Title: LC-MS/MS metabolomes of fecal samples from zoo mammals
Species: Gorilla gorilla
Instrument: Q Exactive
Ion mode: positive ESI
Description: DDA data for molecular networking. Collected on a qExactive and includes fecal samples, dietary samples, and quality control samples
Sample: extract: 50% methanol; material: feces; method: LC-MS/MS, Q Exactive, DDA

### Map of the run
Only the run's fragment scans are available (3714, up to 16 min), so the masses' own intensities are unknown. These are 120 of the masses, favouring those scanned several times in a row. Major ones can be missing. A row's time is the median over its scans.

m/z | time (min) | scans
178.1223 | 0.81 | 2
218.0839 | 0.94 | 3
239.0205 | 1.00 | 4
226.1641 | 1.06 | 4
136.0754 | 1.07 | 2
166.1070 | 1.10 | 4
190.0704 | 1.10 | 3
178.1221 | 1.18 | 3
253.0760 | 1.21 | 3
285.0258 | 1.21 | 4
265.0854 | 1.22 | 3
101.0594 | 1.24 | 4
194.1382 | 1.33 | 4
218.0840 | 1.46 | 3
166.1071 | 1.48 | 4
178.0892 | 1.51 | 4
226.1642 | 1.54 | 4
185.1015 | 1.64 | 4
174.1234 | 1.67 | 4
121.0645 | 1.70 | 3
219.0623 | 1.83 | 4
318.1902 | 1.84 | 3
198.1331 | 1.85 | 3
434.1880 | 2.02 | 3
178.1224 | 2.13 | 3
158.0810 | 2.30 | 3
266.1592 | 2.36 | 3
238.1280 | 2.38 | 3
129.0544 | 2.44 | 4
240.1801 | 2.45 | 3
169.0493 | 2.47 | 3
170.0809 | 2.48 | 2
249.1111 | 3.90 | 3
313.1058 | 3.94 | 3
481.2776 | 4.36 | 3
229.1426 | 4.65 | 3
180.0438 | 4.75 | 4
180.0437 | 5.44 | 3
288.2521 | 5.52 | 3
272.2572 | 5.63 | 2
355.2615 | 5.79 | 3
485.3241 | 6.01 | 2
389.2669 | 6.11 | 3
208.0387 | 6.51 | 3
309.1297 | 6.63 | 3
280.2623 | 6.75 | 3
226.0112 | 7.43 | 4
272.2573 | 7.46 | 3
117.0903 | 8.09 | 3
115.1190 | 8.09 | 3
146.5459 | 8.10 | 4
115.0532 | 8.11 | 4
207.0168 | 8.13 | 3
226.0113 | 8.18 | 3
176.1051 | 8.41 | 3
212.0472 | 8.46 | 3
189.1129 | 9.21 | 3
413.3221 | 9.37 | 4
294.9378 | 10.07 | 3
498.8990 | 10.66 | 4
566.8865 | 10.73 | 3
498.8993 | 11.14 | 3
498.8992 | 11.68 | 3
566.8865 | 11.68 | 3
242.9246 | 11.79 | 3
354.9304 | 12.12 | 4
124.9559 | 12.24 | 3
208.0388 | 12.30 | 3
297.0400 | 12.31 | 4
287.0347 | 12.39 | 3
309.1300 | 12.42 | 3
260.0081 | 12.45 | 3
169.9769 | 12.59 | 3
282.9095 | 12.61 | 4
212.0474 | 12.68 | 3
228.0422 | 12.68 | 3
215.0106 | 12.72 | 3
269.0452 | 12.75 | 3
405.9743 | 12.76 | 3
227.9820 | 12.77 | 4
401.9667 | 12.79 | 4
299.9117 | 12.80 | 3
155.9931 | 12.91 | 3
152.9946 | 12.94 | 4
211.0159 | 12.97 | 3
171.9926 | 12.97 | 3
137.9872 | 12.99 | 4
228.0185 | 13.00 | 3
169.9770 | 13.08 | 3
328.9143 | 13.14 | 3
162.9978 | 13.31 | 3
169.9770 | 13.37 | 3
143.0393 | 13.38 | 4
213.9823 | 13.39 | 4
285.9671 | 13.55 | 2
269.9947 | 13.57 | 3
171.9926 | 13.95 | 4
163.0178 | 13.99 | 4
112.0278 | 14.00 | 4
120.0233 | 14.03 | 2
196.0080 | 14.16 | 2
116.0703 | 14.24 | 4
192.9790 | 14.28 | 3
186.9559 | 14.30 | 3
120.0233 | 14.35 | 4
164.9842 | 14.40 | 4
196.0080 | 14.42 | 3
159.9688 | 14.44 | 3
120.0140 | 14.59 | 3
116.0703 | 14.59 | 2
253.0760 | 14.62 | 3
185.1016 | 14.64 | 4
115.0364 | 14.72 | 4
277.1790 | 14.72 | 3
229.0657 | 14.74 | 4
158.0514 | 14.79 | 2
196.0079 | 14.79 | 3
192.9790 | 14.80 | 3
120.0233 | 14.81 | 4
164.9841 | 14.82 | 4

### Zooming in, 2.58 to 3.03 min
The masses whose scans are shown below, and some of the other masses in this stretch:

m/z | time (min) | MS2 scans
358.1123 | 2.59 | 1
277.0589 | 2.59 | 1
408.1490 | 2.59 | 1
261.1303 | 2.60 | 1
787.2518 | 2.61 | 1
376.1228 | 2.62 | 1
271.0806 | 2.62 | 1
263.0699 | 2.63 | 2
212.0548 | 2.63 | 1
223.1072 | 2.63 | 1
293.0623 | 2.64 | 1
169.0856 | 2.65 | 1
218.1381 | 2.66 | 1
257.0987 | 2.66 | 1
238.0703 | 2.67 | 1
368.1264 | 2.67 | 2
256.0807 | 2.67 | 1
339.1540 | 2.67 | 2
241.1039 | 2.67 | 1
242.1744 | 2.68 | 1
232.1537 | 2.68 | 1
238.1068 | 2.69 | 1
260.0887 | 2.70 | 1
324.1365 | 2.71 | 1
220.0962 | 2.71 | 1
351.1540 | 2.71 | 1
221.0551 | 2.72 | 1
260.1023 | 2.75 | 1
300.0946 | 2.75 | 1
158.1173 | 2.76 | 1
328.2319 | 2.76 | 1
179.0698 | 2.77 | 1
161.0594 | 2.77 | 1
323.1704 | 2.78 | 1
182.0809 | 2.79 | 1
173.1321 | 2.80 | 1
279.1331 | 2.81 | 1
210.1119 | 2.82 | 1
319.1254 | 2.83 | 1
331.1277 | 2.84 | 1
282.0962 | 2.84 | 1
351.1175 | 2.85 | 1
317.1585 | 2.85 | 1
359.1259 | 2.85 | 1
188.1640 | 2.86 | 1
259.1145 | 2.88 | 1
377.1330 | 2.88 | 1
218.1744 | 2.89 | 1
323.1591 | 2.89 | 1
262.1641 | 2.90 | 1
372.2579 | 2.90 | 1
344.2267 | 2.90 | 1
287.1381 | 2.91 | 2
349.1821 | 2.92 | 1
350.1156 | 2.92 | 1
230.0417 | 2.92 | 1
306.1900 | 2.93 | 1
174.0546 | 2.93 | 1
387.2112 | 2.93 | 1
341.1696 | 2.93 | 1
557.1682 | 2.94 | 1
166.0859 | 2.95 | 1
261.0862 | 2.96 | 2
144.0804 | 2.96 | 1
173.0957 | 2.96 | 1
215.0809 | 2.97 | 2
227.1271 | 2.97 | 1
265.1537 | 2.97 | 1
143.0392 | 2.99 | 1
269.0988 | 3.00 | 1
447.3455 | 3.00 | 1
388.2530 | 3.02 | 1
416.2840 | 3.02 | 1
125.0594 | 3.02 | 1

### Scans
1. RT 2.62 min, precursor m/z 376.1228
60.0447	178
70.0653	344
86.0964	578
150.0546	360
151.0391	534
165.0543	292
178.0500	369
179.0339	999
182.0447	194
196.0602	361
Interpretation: Composition C15H22NO10+; not identified further. Estimated probability 1.00.
Peak assignments: 196.0602 = C9H10NO4+ (loss of C6H12O6); 182.0447 = C8H8NO4+ (loss of C7H14O6); 179.0339 = C9H7O4+ (loss of C6H15NO6); 178.0500 = C9H8NO3+ (loss of C6H14O7); 165.0543 = C9H9O3+; 151.0391 = C8H7O3+; 150.0546 = C8H8NO2+; 86.0964 = C5H12N+; 70.0653 = C4H8N+; 60.0447 = C2H6NO+

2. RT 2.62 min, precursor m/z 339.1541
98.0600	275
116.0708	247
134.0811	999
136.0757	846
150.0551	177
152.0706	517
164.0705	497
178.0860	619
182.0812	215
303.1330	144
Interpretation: Composition C16H23N2O6+; not identified further. Estimated probability 0.97. Likely class: Carboxylic acids and derivatives.
Peak assignments: 303.1330 = C16H19N2O4+ (loss of 2 H2O); 182.0812 = C9H12NO3+ (loss of C7H11NO3); 178.0860 = C10H12NO2+ (loss of C6H11NO4); 164.0705 = C9H10NO2+ (loss of C7H13NO4); 152.0706 = C8H10NO2+ (loss of C8H13NO4); 150.0551 = C8H8NO2+ (loss of C8H15NO4); 136.0757 = C8H10NO+; 134.0811 = C5H12NO3+; 116.0708 = C5H10NO2+; 98.0600 = C5H8NO+

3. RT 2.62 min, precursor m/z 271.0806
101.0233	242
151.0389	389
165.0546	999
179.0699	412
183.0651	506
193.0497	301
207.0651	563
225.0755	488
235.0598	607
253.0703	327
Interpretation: C12H15O7+; most likely C12H14O7 as [M+H]+. No structure assigned. Estimated probability 0.88.
Peak assignments: 253.0703 = C12H13O6+ (loss of H2O); 235.0598 = C12H11O5+ (loss of 2 H2O); 225.0755 = C11H13O5+ (loss of CH2O2); 207.0651 = C11H11O4+ (loss of CH2O2 + H2O); 193.0497 = C10H9O4+ (loss of C2H6O3); 183.0651 = C9H11O4+ (loss of C3H4O3); 179.0699 = C10H11O3+ (loss of C2H4O4); 165.0546 = C9H9O3+ (loss of C3H6O4); 151.0389 = C8H7O3+ (loss of C4H8O4); 101.0233 = C4H5O3+ (loss of C8H10O4)

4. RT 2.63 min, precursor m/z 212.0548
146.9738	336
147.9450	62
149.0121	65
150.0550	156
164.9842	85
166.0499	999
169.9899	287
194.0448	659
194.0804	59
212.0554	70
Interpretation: Tentative composition C9H10NO5+. Estimated probability 0.80.
Peak assignments: 212.0554 = precursor; 194.0448 = C9H8NO4+ (loss of H2O); 166.0499 = C8H8NO3+ (loss of CH2O2); 150.0550 = C8H8NO2+ (loss of CH2O3)
Possible structures for C9H9NO5 [M+H]+ (probability): Betalamic acid, O=CC=C1C=C(C(=O)O)NC(C(=O)O)C1: 0.16; O=CC(C(=O)O)=C1C=CNC(C(=O)O)C1: 0.12; O=C(O)C(=O)C=CC1=CNC(C(=O)O)C1: 0.12; something else: 0.60

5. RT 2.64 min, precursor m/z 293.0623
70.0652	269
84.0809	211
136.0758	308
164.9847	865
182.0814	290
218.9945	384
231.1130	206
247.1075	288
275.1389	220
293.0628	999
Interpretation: Appears at about the same time as scan 3, and the two masses fit one molecule, C12H14O7, as [M+H]+ there and [M+Na]+ here. Going by this scan only: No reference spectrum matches. No formula scored well. Low-mass fragments fit 84.0809 C5H10N+, 70.0652 C4H8N+. Possible markers: 84.0809 (lysine or pipecolate immonium), 70.0652 (proline immonium).

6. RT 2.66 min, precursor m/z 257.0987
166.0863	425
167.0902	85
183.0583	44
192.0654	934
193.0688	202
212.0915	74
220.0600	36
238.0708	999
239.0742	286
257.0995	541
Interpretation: Composition C10H18NaO6+; not identified further. This ion alone may not settle the call. Much of the strong signal is not assigned to this ion.

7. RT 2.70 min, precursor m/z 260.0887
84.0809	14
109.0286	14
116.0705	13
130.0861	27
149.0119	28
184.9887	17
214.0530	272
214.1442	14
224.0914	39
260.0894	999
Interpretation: Composition C12H15NNaO4+; not identified further. This ion alone may not settle the call.

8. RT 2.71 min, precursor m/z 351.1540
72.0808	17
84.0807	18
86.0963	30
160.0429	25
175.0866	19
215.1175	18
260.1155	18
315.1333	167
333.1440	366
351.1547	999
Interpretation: Tentative composition C17H23N2O6+. A better scan would help confirm this. Estimated probability 0.88.
Peak assignments: 351.1547 = precursor; 333.1440 = C17H21N2O5+ (loss of H2O); 315.1333 = C17H19N2O4+ (loss of 2 H2O); 215.1175 = C13H15N2O+ (loss of C4H8O5); 175.0866 = C10H11N2O+ (loss of C7H12O5); 86.0963 = C5H12N+; 84.0807 = C5H10N+; 72.0808 = C4H10N+

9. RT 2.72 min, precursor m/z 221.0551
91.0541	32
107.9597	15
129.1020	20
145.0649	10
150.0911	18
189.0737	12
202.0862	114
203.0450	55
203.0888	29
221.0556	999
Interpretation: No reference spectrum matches. No formula scored well. Losses from the precursor: H2O to 203.0450. Low-mass fragments fit 91.0541 C7H7+. Possible markers: 91.0541 (benzyl or tropylium).

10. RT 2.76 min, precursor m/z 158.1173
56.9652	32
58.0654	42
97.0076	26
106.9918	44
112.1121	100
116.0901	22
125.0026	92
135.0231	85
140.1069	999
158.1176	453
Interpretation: C8H16NO2+; most likely C8H15NO2 as [M+H]+. No structure assigned. Estimated probability 0.85.
Peak assignments: 158.1176 = precursor; 140.1069 = C8H14NO+ (loss of H2O); 112.1121 = C7H14N+ (loss of CH2O2); 58.0654 = C3H8N+ (loss of C5H8O2)
Possible structures for C8H15NO2 [M+H]+ (probability): 1-[(2S)-2-hydroxypropyl]piperidin-2-one, CC(O)CN1CCCCC1=O: 0.25; something else: 0.75

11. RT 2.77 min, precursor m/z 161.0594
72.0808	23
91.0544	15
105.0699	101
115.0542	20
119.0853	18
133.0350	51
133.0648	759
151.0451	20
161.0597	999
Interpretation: Composition C10H9O2+; not identified further. Estimated probability 1.00.
Peak assignments: 161.0597 = precursor; 133.0648 = C9H9O+ (loss of CO); 105.0699 = C8H9+ (loss of C2O2)

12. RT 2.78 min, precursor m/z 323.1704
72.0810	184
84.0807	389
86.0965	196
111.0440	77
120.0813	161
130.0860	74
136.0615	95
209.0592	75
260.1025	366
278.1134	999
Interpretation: C15H23N4O4+; most likely C15H22N4O4 as [M+H]+. No structure assigned. Estimated probability 0.78.
Peak assignments: 278.1134 = C13H16N3O4+ (loss of C2H7N); 260.1025 = C13H14N3O3+; 130.0860 = C6H12NO2+ (loss of C9H11N3O2); 120.0813 = C8H10N+; 111.0440 = C6H7O2+; 86.0965 = C5H12N+; 84.0807 = C5H10N+; 72.0810 = C4H10N+

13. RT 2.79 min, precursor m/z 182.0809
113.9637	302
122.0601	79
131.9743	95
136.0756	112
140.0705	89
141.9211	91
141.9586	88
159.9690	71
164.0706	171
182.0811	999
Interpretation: Tentative composition C9H12NO3+. A better scan would help confirm this.

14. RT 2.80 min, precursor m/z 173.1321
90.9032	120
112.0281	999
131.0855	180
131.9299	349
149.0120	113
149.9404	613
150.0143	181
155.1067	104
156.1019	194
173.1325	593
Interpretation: Tentative composition C13H17+. The call may need more than this one scan. Much of the strong signal is not assigned to this ion.

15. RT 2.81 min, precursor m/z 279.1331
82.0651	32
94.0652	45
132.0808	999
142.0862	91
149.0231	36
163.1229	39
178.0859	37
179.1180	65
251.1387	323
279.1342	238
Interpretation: Composition C14H19N2O4+; not identified further. Estimated probability 0.99.
Peak assignments: 279.1342 = precursor; 251.1387 = C13H19N2O3+ (loss of CO); 179.1180 = C10H15N2O+ (loss of C4H4O3); 142.0862 = C7H12NO2+ (loss of C7H7NO2); 132.0808 = C9H10N+ (loss of C5H9NO4); 94.0652 = C6H8N+ (loss of C8H11NO4)

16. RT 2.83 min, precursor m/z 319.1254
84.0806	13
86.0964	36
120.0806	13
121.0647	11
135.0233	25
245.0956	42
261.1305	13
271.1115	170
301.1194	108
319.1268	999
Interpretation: Composition C14H20N2NaO5+; not identified further. This ion alone may not settle the call.

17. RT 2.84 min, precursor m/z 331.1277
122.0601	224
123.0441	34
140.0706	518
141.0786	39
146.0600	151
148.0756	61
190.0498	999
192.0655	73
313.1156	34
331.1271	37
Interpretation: Level 4: C17H18N2O5 | [M+H]+.
Peak assignments: 331.1271 = precursor; 192.0655 = C10H10NO3+ (loss of C7H9NO2); 190.0498 = C10H8NO3+ (loss of C7H11NO2); 148.0756 = C9H10NO+ (loss of C8H9NO4); 146.0600 = C9H8NO+ (loss of C8H11NO4); 140.0706 = C7H10NO2+ (loss of C10H9NO3); 122.0601 = C7H8NO+

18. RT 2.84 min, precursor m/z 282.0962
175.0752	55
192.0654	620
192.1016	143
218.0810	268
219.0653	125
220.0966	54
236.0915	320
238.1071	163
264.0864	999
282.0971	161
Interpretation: C13H16NO6+; most likely C13H15NO6 as [M+H]+. No structure assigned. Estimated probability 0.94.
Peak assignments: 282.0971 = precursor; 264.0864 = C13H14NO5+ (loss of H2O); 238.1071 = C12H16NO4+ (loss of CO2); 236.0915 = C12H14NO4+ (loss of CH2O2); 220.0966 = C12H14NO3+ (loss of CH2O3); 219.0653 = C12H11O4+ (loss of CH5NO2); 218.0810 = C12H12NO3+ (loss of CH2O2 + H2O); 192.1016 = C11H14NO2+ (loss of C2H2O4); 192.0654 = C10H10NO3+ (loss of C3H6O3); 175.0752 = C11H11O2+ (loss of C2H5NO4)

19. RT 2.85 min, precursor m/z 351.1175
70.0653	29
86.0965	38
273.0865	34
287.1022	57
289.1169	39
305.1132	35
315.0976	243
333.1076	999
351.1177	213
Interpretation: Composition C16H19N2O7+; not identified further. Estimated probability 0.99.
Peak assignments: 351.1177 = precursor; 333.1076 = C16H17N2O6+ (loss of H2O); 315.0976 = C16H15N2O5+ (loss of 2 H2O); 287.1022 = C15H15N2O4+ (loss of CH2O2 + H2O)

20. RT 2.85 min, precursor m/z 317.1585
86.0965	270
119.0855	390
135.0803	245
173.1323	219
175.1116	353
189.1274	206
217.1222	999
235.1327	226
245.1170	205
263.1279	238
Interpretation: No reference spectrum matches. No formula scored well. Losses from the precursor: 3 H2O to 263.1279. Low-mass fragments fit 173.1323 C13H17+, 135.0803 C9H11O+, 119.0855 C9H11+, 86.0965 C5H12N+. Possible markers: 86.0965 (leucine or isoleucine immonium).

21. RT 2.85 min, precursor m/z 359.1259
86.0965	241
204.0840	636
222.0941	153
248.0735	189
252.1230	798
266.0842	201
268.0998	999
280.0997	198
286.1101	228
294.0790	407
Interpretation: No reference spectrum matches. Tentative formulas, best first: C15H23N2O6S+, score 0.60. Top candidate: [M+H]+ of C15H22N2O6S. If C15H23N2O6S+: assigned ions: 294.0790 C14H16NO4S+, 286.1101 C13H20NO4S+, 280.0997 C14H18NO3S+, 268.0998 C13H18NO3S+, 266.0842 C13H16NO3S+, 252.1230 C13H18NO4+, 248.0735 C13H14NO2S+, 222.0941 C12H16NOS+, 204.0840 C12H14NS+, 86.0965 C5H12N+.

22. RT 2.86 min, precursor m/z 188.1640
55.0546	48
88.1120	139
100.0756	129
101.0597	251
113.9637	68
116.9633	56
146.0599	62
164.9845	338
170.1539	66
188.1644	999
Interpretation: C10H22NO2+; most likely C10H21NO2 as [M+H]+. No structure assigned. Estimated probability 0.99.
Peak assignments: 188.1644 = precursor; 170.1539 = C10H20NO+ (loss of H2O); 101.0597 = C5H9O2+ (loss of C5H13N); 100.0756 = C5H10NO+ (loss of C5H12O); 88.1120 = C5H14N+ (loss of C5H8O2); 55.0546 = C4H7+ (loss of C6H15NO2)
Possible structures for C10H21NO2 [M+H]+ (probability): 5-(pentylamino)pentanoic acid, CCCCCNCCCCC(=O)O: 0.08; 5-(3-methylbutylamino)pentanoic acid, CC(C)CCNCCCCC(=O)O: 0.05; something else: 0.87

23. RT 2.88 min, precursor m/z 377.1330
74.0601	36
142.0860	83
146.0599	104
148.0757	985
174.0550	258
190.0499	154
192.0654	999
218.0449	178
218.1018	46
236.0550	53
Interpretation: Tentative composition C18H21N2O7+. Estimated probability 0.74.
Peak assignments: 236.0550 = C11H10NO5+ (loss of C7H11NO2); 218.1018 = C9H16NO5+ (loss of C9H5NO2); 218.0449 = C11H8NO4+ (loss of C7H13NO3); 192.0654 = C10H10NO3+ (loss of C8H11NO4); 190.0499 = C10H8NO3+ (loss of C8H13NO4); 174.0550 = C10H8NO2+; 148.0757 = C9H10NO+; 146.0599 = C9H8NO+; 142.0860 = C7H12NO2+

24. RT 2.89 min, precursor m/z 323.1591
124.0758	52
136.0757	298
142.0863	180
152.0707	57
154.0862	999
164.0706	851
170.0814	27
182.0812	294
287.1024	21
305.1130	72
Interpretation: Composition C16H23N2O5+; not identified further. Estimated probability 0.95.
Peak assignments: 182.0812 = C9H12NO3+ (loss of C7H11NO2); 164.0706 = C9H10NO2+ (loss of C7H13NO3); 154.0862 = C8H12NO2+ (loss of C8H11NO3); 152.0707 = C8H10NO2+ (loss of C8H13NO3); 142.0863 = C7H12NO2+ (loss of C9H11NO3); 136.0757 = C8H10NO+ (loss of C8H13NO4); 124.0758 = C7H10NO+ (loss of C9H13NO4)

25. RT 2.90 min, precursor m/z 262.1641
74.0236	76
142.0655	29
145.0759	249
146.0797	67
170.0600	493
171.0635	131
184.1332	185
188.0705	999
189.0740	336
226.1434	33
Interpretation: Composition C12H24NO5+; not identified further. A better scan would help confirm this. Much of the strong signal is not assigned to this ion.

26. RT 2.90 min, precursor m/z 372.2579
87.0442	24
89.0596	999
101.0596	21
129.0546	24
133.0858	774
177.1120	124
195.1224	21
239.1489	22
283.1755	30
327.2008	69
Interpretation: C16H38NO8+; most likely C16H34O8 as [M+NH4]+. No structure assigned. Estimated probability 0.99.
Peak assignments: 327.2008 = C14H31O8+ (loss of C2H7N); 177.1120 = C8H17O4+; 133.0858 = C6H13O3+; 89.0596 = C4H9O2+

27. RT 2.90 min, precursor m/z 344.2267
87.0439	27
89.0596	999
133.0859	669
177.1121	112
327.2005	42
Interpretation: Best structure, with high confidence: heptaethylene glycol, OCCOCCOCCOCCOCCOCCOCCO (C14H30O8, [M+NH4]+). Estimated probability 0.96. Likely class: Organooxygen compounds.
Peak assignments: 327.2005 = C14H31O8+ (loss of NH3); 177.1121 = C8H17O4+ (*CCOCCOCCOCCO); 133.0859 = C6H13O3+ (*CCOCCOCCO); 89.0596 = C4H9O2+ (*CCOCCO)
Possible structures for C14H30O8 [M+NH4]+ (probability): heptaethylene glycol, OCCOCCOCCOCCOCCOCCOCCO: 0.96; something else: 0.04

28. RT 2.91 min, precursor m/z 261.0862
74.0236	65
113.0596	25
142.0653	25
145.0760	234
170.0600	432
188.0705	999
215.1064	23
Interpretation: Likely O=C(O)C1Cc2c([nH]c3ccccc23)C(C(=O)O)N1 (C13H12N2O4, [M+H]+). Estimated probability 0.73.
Peak assignments: 188.0705 = C11H10NO2+ (loss of C2H3NO2); 170.0600 = C11H8NO+ (loss of C2H5NO3); 145.0760 = C9H9N2+ (loss of C4H4O4); 74.0236 = C2H4NO2+ (loss of C11H9NO2)
Possible structures for C13H12N2O4 [M+H]+ (probability): O=C(O)C1Cc2c([nH]c3ccccc23)C(C(=O)O)N1: 0.73; something else: 0.27

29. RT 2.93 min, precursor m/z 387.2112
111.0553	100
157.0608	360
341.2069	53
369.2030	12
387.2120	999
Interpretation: Tentative composition C18H31N2O7+. Estimated probability 0.60.
Peak assignments: 387.2120 = precursor; 341.2069 = C17H29N2O5+ (loss of CH2O2); 157.0608 = C6H9N2O3+; 111.0553 = C5H7N2O+

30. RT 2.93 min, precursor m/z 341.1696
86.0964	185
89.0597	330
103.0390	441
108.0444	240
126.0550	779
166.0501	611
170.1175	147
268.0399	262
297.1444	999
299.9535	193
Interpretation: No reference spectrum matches. Tentative formulas, best first: C16H25N2O6+, score 0.85. Top candidate: [M+H]+ of C16H24N2O6. If C16H25N2O6+: assigned ions: 297.1444 C14H21N2O5+, 170.1175 C9H16NO2+, 166.0501 C8H8NO3+, 126.0550 C6H8NO2+, 108.0444 C6H6NO+, 103.0390 C4H7O3+, 89.0597 C4H9O2+, 86.0964 C5H12N+.

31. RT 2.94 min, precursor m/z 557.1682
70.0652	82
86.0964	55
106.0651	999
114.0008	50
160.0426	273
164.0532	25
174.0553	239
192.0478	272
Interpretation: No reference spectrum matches. Tentative formulas, best first: C26H29N4O8S+, score 0.08. Low-mass fragments fit 106.0651 C7H8N+, 86.0964 C5H12N+, 70.0652 C4H8N+.

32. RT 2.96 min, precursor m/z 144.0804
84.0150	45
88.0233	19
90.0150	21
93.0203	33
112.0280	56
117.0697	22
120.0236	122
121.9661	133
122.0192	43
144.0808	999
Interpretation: Tentative composition C10H10N+. This ion alone may not settle the call.

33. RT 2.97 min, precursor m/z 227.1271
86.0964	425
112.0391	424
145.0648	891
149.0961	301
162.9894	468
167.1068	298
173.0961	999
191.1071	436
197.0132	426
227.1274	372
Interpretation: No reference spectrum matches. No formula scored well. Losses from the precursor: 2 H2O to 191.1071, 3 H2O to 173.0961, C2H4O2 to 167.1068. Low-mass fragments fit 149.0961 C10H13O+, 86.0964 C5H12N+. Possible markers: 86.0964 (leucine or isoleucine immonium).

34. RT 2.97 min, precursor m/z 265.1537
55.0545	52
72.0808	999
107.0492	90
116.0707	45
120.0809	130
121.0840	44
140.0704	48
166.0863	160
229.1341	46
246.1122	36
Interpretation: [M+H]+ of C14H20N2O3; probably Valylphenylalanine, CC(C)C(N)C(=O)NC(Cc1ccccc1)C(=O)O or a near isomer. Estimated probability 0.75. Likely class: Carboxylic acids and derivatives.
Peak assignments: 229.1341 = C14H17N2O+ (loss of 2 H2O); 166.0863 = C9H12NO2+ (loss of C5H9NO); 140.0704 = C7H10NO2+ (loss of C7H11NO); 120.0809 = C8H10N+ (loss of C6H11NO3); 116.0707 = C5H10NO2+ (loss of C9H11NO); 107.0492 = C7H7O+ (loss of C7H14N2O2); 72.0808 = C4H10N+ (loss of C10H11NO3); 55.0545 = C4H7+

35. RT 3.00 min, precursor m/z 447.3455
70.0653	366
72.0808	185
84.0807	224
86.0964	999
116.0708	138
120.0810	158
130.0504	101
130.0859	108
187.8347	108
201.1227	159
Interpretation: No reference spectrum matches. No formula scored well. Low-mass fragments fit 130.0859 C6H12NO2+, 130.0504 C5H8NO3+, 120.0810 C8H10N+, 116.0708 C5H10NO2+, 86.0964 C5H12N+, 84.0807 C5H10N+, 72.0808 C4H10N+, 70.0653 C4H8N+. Possible markers: 120.0810 (phenylalanine immonium), 86.0964 (leucine or isoleucine immonium), 84.0807 (lysine or pipecolate immonium).

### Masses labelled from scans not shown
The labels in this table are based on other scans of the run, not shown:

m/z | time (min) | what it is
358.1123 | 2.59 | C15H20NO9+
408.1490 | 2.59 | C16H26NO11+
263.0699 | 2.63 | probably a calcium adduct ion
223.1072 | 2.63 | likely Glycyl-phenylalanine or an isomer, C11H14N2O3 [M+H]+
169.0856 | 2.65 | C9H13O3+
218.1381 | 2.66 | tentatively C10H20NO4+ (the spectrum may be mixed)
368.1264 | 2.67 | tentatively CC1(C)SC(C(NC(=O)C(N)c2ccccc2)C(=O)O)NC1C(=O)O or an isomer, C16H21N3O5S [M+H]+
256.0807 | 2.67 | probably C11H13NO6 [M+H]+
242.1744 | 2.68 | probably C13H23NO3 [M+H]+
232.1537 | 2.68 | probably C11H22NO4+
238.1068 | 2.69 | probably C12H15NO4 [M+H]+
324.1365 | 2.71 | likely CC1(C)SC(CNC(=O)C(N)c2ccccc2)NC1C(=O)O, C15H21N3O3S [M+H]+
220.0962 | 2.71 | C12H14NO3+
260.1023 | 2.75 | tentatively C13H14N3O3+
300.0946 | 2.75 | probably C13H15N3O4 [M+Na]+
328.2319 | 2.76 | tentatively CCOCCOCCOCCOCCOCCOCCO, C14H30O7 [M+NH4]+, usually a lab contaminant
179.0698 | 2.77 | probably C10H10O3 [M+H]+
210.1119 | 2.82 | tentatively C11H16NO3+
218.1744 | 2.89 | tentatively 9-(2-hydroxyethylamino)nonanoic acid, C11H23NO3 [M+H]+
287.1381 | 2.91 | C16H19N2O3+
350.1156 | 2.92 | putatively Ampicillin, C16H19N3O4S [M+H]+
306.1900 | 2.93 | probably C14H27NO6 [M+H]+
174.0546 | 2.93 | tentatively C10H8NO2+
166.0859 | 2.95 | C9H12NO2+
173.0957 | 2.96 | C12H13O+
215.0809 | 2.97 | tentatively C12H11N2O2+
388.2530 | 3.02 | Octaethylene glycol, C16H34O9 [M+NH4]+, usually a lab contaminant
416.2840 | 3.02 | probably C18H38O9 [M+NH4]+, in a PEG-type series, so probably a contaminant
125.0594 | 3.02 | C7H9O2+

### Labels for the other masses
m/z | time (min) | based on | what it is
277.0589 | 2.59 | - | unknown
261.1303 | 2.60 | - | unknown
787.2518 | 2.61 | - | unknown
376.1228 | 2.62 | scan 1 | C15H22NO10+
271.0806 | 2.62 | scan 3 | probably C12H14O7 [M+H]+
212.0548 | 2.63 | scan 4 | tentatively C9H10NO5+
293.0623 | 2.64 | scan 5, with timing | probably [M+Na]+ of the molecule that gives 271.0806 (C12H14O7)
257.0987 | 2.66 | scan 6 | probably C10H18NaO6+ (the spectrum may be mixed)
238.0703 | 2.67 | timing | probably [M+H-H2O]+ of the molecule that gives 256.0807 (C11H13NO6)
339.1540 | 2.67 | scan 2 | C16H23N2O6+
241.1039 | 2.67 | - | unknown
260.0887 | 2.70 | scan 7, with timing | probably [M+Na]+ of the molecule that gives 238.1068 (C12H15NO4)
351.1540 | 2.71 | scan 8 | tentatively C17H23N2O6+
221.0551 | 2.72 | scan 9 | unknown
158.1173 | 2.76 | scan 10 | probably C8H15NO2 [M+H]+
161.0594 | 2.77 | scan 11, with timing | probably [M+H-H2O]+ of the molecule that gives 179.0698 (C10H10O3)
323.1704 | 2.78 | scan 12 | probably C15H22N4O4 [M+H]+
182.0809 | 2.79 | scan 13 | tentatively C9H12NO3+
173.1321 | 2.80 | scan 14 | tentatively C13H17+ (the spectrum may be mixed)
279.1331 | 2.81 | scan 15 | C14H19N2O4+
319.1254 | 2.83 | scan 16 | probably C14H20N2NaO5+
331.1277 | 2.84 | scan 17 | probably C17H18N2O5 [M+H]+
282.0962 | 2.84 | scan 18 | probably C13H15NO6 [M+H]+
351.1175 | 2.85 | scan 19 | C16H19N2O7+
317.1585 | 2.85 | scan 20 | unknown
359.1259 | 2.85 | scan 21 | unknown
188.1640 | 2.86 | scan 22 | probably C10H21NO2 [M+H]+
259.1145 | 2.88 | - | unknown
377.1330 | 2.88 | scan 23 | tentatively C18H21N2O7+
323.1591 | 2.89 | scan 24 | C16H23N2O5+
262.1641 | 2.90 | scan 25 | probably C12H24NO5+ (the spectrum may be mixed)
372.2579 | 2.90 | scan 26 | probably C16H34O8 [M+NH4]+, in a PEG-type series, so probably a contaminant
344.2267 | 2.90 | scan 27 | heptaethylene glycol, C14H30O8 [M+NH4]+, usually a lab contaminant
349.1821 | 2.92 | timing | probably [M+Na]+ of the molecule that gives 344.2267 (heptaethylene glycol), usually a lab contaminant
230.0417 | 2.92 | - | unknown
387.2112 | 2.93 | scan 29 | tentatively C18H31N2O7+
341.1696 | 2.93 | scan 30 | unknown
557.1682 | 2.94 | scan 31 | unknown
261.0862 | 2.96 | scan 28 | likely O=C(O)C1Cc2c([nH]c3ccccc23)C(C(=O)O)N1, C13H12N2O4 [M+H]+
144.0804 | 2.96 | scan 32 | tentatively C10H10N+
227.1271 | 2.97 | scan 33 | unknown
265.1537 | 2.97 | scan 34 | likely Valylphenylalanine or an isomer, C14H20N2O3 [M+H]+
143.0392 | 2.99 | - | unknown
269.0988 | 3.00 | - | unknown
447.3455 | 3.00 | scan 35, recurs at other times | unknown (perhaps background, or a peak's tail)

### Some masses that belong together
- At 2.62 min, 2 masses probably come from one molecule, C12H14O7: 271.0806 [M+H]+ and 293.0623 [M+Na]+.
- At 2.67 min, 2 masses probably come from one molecule, C11H13NO6: 256.0807 [M+H]+ and 238.0703 [M+H-H2O]+.
- At 2.69 min, 2 masses probably come from one molecule, C12H15NO4: 238.1068 [M+H]+ and 260.0887 [M+Na]+.
- At 2.77 min, 2 masses probably come from one molecule, C10H10O3: 179.0698 [M+H]+ and 161.0594 [M+H-H2O]+.
- At 2.90 min, 2 masses probably come from one molecule, heptaethylene glycol (C14H30O8), usually a lab contaminant: 344.2267 [M+NH4]+ and 349.1821 [M+Na]+.